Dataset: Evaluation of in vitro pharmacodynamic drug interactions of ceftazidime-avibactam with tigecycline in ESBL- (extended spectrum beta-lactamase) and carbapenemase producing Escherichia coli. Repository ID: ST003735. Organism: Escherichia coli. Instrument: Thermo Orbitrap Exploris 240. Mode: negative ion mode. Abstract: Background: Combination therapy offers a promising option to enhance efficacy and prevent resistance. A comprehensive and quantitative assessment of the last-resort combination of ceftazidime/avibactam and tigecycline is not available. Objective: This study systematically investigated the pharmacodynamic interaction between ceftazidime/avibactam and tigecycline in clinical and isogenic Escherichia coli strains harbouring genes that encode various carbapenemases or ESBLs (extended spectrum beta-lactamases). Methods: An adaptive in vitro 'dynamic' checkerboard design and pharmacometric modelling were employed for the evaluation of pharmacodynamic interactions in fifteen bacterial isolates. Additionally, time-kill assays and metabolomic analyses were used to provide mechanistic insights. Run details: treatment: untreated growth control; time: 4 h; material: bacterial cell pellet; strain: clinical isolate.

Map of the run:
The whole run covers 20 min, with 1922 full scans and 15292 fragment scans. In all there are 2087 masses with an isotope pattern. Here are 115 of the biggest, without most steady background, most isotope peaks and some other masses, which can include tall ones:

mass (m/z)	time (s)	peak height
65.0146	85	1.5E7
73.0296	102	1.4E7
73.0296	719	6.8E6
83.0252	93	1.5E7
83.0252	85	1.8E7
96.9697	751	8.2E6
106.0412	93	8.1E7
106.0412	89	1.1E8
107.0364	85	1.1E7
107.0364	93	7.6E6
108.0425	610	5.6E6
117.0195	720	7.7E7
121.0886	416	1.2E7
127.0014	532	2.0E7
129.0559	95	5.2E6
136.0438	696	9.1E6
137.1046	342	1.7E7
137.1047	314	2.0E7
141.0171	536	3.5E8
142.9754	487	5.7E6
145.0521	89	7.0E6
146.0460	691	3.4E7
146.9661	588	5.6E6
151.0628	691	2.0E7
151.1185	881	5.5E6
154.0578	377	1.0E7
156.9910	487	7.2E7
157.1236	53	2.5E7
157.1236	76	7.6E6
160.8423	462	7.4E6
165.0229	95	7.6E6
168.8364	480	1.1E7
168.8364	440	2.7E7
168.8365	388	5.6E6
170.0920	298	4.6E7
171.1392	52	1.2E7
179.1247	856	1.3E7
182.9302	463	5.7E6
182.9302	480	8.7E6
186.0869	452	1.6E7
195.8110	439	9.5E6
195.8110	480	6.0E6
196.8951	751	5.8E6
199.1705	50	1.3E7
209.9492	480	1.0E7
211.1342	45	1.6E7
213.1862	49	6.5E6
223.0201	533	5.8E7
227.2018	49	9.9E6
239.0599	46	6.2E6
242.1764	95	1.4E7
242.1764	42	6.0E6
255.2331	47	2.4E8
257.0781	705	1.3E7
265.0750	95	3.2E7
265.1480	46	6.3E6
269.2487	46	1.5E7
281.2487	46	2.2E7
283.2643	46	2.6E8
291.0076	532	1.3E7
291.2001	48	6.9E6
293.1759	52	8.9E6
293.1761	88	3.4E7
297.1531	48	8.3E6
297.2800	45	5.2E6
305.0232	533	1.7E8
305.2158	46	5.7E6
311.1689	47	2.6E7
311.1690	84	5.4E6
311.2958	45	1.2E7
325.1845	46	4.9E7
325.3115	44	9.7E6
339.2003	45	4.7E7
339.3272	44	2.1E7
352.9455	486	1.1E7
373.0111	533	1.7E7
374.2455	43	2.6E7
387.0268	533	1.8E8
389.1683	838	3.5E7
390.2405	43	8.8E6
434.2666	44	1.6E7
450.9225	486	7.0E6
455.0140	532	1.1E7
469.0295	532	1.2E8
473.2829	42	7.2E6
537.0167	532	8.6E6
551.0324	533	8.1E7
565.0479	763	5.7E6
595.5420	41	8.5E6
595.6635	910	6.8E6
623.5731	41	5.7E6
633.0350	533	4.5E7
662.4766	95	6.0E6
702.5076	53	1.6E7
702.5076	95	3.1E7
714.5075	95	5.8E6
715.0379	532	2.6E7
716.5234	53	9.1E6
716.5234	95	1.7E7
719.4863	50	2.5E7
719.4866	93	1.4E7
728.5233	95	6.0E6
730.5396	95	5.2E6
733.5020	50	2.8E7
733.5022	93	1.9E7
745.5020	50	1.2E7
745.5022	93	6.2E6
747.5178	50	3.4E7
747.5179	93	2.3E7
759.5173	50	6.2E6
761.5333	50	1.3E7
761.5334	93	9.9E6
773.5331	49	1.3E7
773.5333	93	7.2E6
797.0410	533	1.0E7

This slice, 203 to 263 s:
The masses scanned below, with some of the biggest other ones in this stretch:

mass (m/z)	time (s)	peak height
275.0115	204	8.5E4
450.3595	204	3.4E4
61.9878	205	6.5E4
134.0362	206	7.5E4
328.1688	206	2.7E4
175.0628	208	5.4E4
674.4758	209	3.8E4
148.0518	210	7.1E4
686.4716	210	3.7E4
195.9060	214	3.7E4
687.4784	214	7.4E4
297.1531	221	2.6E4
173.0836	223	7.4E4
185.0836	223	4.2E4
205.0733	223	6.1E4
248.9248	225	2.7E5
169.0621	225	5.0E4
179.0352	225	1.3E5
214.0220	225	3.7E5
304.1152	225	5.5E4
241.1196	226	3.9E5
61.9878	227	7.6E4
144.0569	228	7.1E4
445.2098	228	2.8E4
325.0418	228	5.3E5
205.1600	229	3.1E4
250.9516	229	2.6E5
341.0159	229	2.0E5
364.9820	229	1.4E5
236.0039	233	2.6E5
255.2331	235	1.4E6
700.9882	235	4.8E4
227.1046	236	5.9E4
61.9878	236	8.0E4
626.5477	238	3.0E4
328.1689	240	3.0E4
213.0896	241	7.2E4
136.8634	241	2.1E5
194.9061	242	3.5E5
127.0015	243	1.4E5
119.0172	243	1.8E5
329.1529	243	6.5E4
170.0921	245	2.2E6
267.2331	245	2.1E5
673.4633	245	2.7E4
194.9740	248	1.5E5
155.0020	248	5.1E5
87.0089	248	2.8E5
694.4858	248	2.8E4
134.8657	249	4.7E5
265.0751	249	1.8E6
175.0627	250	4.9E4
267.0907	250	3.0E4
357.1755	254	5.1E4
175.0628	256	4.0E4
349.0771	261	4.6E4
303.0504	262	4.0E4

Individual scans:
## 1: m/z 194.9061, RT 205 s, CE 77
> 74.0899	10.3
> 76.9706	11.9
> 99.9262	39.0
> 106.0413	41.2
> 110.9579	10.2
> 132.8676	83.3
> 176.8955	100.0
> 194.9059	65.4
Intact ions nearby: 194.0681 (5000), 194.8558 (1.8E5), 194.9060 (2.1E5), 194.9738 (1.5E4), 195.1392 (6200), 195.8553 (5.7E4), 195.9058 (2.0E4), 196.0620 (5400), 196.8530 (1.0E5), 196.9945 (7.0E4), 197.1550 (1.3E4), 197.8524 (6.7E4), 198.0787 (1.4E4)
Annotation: Reads as inorganic or metal-containing ion. Confidence 0.80.

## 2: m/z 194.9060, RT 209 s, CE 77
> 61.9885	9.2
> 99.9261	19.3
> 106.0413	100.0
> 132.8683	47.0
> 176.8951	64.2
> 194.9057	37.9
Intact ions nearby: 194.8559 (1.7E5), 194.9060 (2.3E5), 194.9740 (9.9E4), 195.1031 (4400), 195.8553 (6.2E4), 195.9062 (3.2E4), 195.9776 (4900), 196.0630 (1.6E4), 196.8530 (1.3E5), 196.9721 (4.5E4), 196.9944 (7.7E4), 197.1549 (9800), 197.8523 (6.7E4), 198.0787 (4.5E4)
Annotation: Reads as inorganic or metal-containing ion. Confidence 0.80. The spectrum may be mixed.

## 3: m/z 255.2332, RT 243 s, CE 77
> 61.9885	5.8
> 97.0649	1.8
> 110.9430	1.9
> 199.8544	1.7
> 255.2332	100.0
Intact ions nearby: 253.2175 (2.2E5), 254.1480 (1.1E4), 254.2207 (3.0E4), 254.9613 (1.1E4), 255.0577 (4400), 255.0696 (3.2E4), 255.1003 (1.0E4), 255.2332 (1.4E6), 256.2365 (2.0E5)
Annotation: Tentative composition C16H31O2-. Possibly formed in the source.

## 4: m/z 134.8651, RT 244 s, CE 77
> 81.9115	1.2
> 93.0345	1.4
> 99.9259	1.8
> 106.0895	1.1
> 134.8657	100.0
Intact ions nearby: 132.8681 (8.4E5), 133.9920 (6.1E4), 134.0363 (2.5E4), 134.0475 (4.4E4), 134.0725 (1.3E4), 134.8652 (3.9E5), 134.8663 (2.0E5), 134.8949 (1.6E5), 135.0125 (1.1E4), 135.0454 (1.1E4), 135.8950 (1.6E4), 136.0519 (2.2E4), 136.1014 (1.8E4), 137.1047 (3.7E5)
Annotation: Reads as inorganic or metal-containing ion. This scan alone may not settle the call. Confidence 0.78. The spectrum may be mixed.

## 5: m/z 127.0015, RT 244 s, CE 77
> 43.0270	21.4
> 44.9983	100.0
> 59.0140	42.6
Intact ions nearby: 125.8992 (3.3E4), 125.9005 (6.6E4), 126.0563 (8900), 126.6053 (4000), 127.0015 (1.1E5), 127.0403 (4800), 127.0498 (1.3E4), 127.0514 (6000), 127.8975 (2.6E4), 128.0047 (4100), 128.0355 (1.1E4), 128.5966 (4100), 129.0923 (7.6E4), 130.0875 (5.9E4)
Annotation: Likely salt cluster ion: C3H4O4Na-. Confidence 0.96.

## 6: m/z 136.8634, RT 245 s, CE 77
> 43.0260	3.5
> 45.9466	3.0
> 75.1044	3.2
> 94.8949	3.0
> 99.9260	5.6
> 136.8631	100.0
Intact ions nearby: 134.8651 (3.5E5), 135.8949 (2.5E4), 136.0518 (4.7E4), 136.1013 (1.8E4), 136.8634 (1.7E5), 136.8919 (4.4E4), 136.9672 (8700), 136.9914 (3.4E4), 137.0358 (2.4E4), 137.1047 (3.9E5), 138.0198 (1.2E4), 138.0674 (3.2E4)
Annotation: Reads as inorganic or metal-containing ion. This scan alone may not settle the call. Confidence 0.78. The spectrum may be mixed.

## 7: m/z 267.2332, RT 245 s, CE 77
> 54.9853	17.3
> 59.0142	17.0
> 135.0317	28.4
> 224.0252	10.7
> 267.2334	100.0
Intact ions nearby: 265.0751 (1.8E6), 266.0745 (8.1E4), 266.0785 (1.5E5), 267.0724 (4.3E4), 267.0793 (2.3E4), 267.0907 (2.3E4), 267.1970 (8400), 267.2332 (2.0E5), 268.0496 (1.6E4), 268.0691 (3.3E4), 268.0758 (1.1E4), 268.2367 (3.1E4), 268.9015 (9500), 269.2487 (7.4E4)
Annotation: Tentative composition C17H31O2-. This scan alone may not settle the call.

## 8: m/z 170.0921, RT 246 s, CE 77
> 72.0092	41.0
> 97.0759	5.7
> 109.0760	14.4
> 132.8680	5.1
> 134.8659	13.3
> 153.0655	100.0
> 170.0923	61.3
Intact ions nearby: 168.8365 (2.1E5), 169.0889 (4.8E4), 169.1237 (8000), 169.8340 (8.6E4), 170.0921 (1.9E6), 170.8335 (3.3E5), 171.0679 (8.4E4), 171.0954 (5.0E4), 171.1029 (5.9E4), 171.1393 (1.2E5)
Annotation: Mass differences fit NH3 to 153.0655.

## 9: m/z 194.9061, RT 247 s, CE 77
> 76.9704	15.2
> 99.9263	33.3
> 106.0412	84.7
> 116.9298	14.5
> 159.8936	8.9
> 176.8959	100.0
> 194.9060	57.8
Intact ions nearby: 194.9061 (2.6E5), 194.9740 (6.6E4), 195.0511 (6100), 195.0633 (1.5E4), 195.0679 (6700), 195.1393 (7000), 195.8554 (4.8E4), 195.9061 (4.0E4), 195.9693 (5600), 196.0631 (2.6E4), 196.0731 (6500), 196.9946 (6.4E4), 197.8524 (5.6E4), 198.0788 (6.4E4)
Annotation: Reads as inorganic or metal-containing ion. Confidence 0.80.

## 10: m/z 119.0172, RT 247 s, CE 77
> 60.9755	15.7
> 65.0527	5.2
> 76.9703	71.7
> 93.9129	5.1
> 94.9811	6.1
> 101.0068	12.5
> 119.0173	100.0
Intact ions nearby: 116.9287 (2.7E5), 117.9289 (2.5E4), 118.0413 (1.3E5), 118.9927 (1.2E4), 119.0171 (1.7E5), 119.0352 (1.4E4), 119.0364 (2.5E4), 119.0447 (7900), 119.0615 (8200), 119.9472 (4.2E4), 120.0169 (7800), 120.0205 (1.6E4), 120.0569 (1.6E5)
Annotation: Tentative composition C4H7O2S-. Confidence 0.51. Likely class: Sulfonyls.

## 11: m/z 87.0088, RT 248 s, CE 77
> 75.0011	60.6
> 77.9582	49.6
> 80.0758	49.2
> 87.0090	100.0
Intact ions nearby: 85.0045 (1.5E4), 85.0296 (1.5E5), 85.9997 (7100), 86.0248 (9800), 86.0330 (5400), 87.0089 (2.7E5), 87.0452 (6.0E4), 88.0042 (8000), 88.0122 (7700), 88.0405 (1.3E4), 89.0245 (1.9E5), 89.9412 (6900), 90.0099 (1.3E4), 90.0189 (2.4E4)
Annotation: The ion is C3H3O3-.

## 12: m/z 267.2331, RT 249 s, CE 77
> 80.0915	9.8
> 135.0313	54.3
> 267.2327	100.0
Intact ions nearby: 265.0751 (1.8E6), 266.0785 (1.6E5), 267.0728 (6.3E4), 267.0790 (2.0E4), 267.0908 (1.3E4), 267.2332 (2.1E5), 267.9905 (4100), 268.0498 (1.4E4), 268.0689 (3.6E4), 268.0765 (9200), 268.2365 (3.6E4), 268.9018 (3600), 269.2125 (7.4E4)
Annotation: Tentative composition C17H31O2-. This scan alone may not settle the call.

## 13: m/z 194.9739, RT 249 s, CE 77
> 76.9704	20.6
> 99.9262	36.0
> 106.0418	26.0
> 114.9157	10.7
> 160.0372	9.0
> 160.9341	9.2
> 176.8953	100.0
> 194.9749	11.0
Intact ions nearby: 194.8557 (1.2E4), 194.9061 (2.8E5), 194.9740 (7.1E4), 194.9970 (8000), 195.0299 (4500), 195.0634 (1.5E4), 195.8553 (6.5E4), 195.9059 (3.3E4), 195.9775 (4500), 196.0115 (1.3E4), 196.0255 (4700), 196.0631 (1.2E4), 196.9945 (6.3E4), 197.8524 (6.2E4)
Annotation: Reads as inorganic or metal-containing ion. Confidence 0.80. The spectrum may be mixed.

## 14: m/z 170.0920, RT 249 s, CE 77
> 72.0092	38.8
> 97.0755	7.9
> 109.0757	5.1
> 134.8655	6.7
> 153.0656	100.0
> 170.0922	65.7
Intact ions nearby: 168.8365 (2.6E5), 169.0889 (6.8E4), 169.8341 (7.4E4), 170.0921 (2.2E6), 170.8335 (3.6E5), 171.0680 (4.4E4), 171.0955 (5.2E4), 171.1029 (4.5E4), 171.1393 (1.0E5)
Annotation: Mass differences fit NH3 to 153.0656.

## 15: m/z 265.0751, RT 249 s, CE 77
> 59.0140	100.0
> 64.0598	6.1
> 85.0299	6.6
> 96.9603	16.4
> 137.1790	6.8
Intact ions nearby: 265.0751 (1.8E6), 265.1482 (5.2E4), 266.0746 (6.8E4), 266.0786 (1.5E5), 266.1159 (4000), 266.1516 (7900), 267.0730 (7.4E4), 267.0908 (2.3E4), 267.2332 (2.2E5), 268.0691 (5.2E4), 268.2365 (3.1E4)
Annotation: The ion is C10H17O6S-. This scan alone may not settle the call. Confidence 0.93.

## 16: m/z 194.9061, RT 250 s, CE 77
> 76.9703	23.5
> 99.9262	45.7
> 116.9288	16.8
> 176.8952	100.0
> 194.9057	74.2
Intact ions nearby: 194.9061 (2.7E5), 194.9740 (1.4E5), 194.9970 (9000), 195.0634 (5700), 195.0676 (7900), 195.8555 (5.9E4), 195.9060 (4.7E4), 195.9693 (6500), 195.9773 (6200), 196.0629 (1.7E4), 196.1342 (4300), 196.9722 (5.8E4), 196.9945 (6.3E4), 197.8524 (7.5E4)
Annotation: Reads as inorganic or metal-containing ion. Confidence 0.80.

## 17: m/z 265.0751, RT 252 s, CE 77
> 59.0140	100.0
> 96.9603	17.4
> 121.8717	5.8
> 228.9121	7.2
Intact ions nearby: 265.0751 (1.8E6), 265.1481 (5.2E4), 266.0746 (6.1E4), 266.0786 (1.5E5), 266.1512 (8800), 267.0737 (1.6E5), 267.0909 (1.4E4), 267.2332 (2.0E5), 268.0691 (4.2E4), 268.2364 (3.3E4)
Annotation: Tentative composition C10H17O6S-. Confidence 0.81.

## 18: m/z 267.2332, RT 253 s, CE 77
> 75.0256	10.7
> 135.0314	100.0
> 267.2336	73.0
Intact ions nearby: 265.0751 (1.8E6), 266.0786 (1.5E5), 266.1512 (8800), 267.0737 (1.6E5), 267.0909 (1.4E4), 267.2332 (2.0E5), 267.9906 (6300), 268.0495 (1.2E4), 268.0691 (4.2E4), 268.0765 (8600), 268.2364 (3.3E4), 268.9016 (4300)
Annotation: The ion is C17H31O2-. This scan alone may not settle the call. Some main peaks are unassigned, so the spectrum may be mixed.

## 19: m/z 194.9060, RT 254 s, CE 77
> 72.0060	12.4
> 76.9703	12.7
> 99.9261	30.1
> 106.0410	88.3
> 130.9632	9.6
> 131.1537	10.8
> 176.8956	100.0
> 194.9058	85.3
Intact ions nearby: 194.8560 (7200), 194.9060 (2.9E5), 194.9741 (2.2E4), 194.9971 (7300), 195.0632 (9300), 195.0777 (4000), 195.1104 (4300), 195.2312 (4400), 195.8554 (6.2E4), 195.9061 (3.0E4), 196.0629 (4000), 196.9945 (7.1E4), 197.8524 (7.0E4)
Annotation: Reads as inorganic or metal-containing ion. Confidence 0.80.

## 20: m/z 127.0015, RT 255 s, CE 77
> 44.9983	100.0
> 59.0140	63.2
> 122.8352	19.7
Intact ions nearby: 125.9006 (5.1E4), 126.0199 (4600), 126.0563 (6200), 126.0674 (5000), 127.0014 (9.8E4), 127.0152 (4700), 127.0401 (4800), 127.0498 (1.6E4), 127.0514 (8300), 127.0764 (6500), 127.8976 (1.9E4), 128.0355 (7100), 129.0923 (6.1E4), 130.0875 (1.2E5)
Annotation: Likely salt cluster ion: C3H4O4Na-. This scan alone may not settle the call. Confidence 0.95.

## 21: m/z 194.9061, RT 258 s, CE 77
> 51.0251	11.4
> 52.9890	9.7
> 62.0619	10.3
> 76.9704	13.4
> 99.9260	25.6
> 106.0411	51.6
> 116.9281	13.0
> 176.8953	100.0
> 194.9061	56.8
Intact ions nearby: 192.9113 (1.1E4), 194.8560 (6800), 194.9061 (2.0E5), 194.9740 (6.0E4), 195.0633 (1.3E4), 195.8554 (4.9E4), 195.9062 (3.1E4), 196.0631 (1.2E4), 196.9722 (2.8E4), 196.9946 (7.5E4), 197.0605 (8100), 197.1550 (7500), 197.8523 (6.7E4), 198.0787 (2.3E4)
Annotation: Reads as inorganic or metal-containing ion. Confidence 0.80.

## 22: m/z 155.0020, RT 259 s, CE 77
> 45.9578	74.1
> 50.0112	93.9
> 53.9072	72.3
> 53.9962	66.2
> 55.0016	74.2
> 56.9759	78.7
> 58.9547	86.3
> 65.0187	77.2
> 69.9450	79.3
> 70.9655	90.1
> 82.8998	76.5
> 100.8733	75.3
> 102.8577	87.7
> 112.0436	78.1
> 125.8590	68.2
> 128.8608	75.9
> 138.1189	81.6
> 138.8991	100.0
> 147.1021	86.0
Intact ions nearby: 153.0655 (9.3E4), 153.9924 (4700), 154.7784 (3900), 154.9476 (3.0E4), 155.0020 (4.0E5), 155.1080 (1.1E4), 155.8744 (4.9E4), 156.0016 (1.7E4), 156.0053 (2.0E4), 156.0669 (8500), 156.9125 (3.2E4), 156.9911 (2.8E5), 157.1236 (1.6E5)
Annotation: Reads as inorganic or metal-containing ion. Confidence 0.65.

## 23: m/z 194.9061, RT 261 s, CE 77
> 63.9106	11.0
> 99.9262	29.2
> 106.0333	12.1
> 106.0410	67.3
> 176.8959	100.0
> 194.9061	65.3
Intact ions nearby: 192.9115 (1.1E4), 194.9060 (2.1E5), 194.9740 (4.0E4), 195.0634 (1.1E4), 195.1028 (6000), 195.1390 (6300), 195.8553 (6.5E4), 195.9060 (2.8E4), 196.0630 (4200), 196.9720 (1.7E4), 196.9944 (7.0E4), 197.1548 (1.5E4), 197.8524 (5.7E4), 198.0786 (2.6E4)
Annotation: Reads as inorganic or metal-containing ion. This scan alone may not settle the call. Confidence 0.78.

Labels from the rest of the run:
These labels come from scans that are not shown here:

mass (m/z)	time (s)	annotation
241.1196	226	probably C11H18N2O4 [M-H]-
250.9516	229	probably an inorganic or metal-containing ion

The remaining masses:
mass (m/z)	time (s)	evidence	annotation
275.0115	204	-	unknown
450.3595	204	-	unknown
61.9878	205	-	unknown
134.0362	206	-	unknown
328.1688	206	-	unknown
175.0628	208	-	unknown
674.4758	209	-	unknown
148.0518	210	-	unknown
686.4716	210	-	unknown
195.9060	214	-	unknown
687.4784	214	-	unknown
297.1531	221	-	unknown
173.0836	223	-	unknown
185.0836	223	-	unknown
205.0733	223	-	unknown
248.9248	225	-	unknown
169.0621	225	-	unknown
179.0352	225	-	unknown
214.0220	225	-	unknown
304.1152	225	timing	probably [M+NO3]- of the molecule that gives 241.1196 (C11H18N2O4)
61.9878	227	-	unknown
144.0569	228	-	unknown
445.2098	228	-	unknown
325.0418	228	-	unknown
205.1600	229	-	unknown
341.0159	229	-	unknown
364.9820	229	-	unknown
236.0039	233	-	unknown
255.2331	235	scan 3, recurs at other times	tentatively C16H31O2- (perhaps background, or a peak's tail)
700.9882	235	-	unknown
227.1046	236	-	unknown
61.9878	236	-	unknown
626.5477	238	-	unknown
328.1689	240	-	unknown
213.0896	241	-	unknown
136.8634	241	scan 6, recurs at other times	probably an inorganic or metal-containing ion (perhaps background, or a peak's tail)
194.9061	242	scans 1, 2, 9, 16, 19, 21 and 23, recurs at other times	probably an inorganic or metal-containing ion (perhaps background, or a peak's tail)
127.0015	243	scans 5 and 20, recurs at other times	probably a salt cluster ion (perhaps background, or a peak's tail)
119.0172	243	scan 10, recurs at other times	tentatively C4H7O2S- (perhaps background, or a peak's tail)
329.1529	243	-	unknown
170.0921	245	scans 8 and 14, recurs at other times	unknown (perhaps background, or a peak's tail)
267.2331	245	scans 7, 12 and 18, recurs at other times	tentatively C17H31O2- (perhaps background, or a peak's tail)
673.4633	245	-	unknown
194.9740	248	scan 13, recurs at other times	probably an inorganic or metal-containing ion (perhaps background, or a peak's tail)
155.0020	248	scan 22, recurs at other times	probably an inorganic or metal-containing ion (perhaps background, or a peak's tail)
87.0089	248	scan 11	probably C3H3O3-
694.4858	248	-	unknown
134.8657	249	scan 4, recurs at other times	probably an inorganic or metal-containing ion (perhaps background, or a peak's tail)
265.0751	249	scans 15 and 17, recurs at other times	probably C10H17O6S- (perhaps background, or a peak's tail)
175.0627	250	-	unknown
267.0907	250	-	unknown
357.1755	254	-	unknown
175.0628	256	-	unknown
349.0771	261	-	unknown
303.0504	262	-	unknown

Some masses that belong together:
- At 226 s, 2 masses probably come from one molecule, C11H18N2O4: 241.1196 [M-H]- and 304.1152 [M+NO3]-.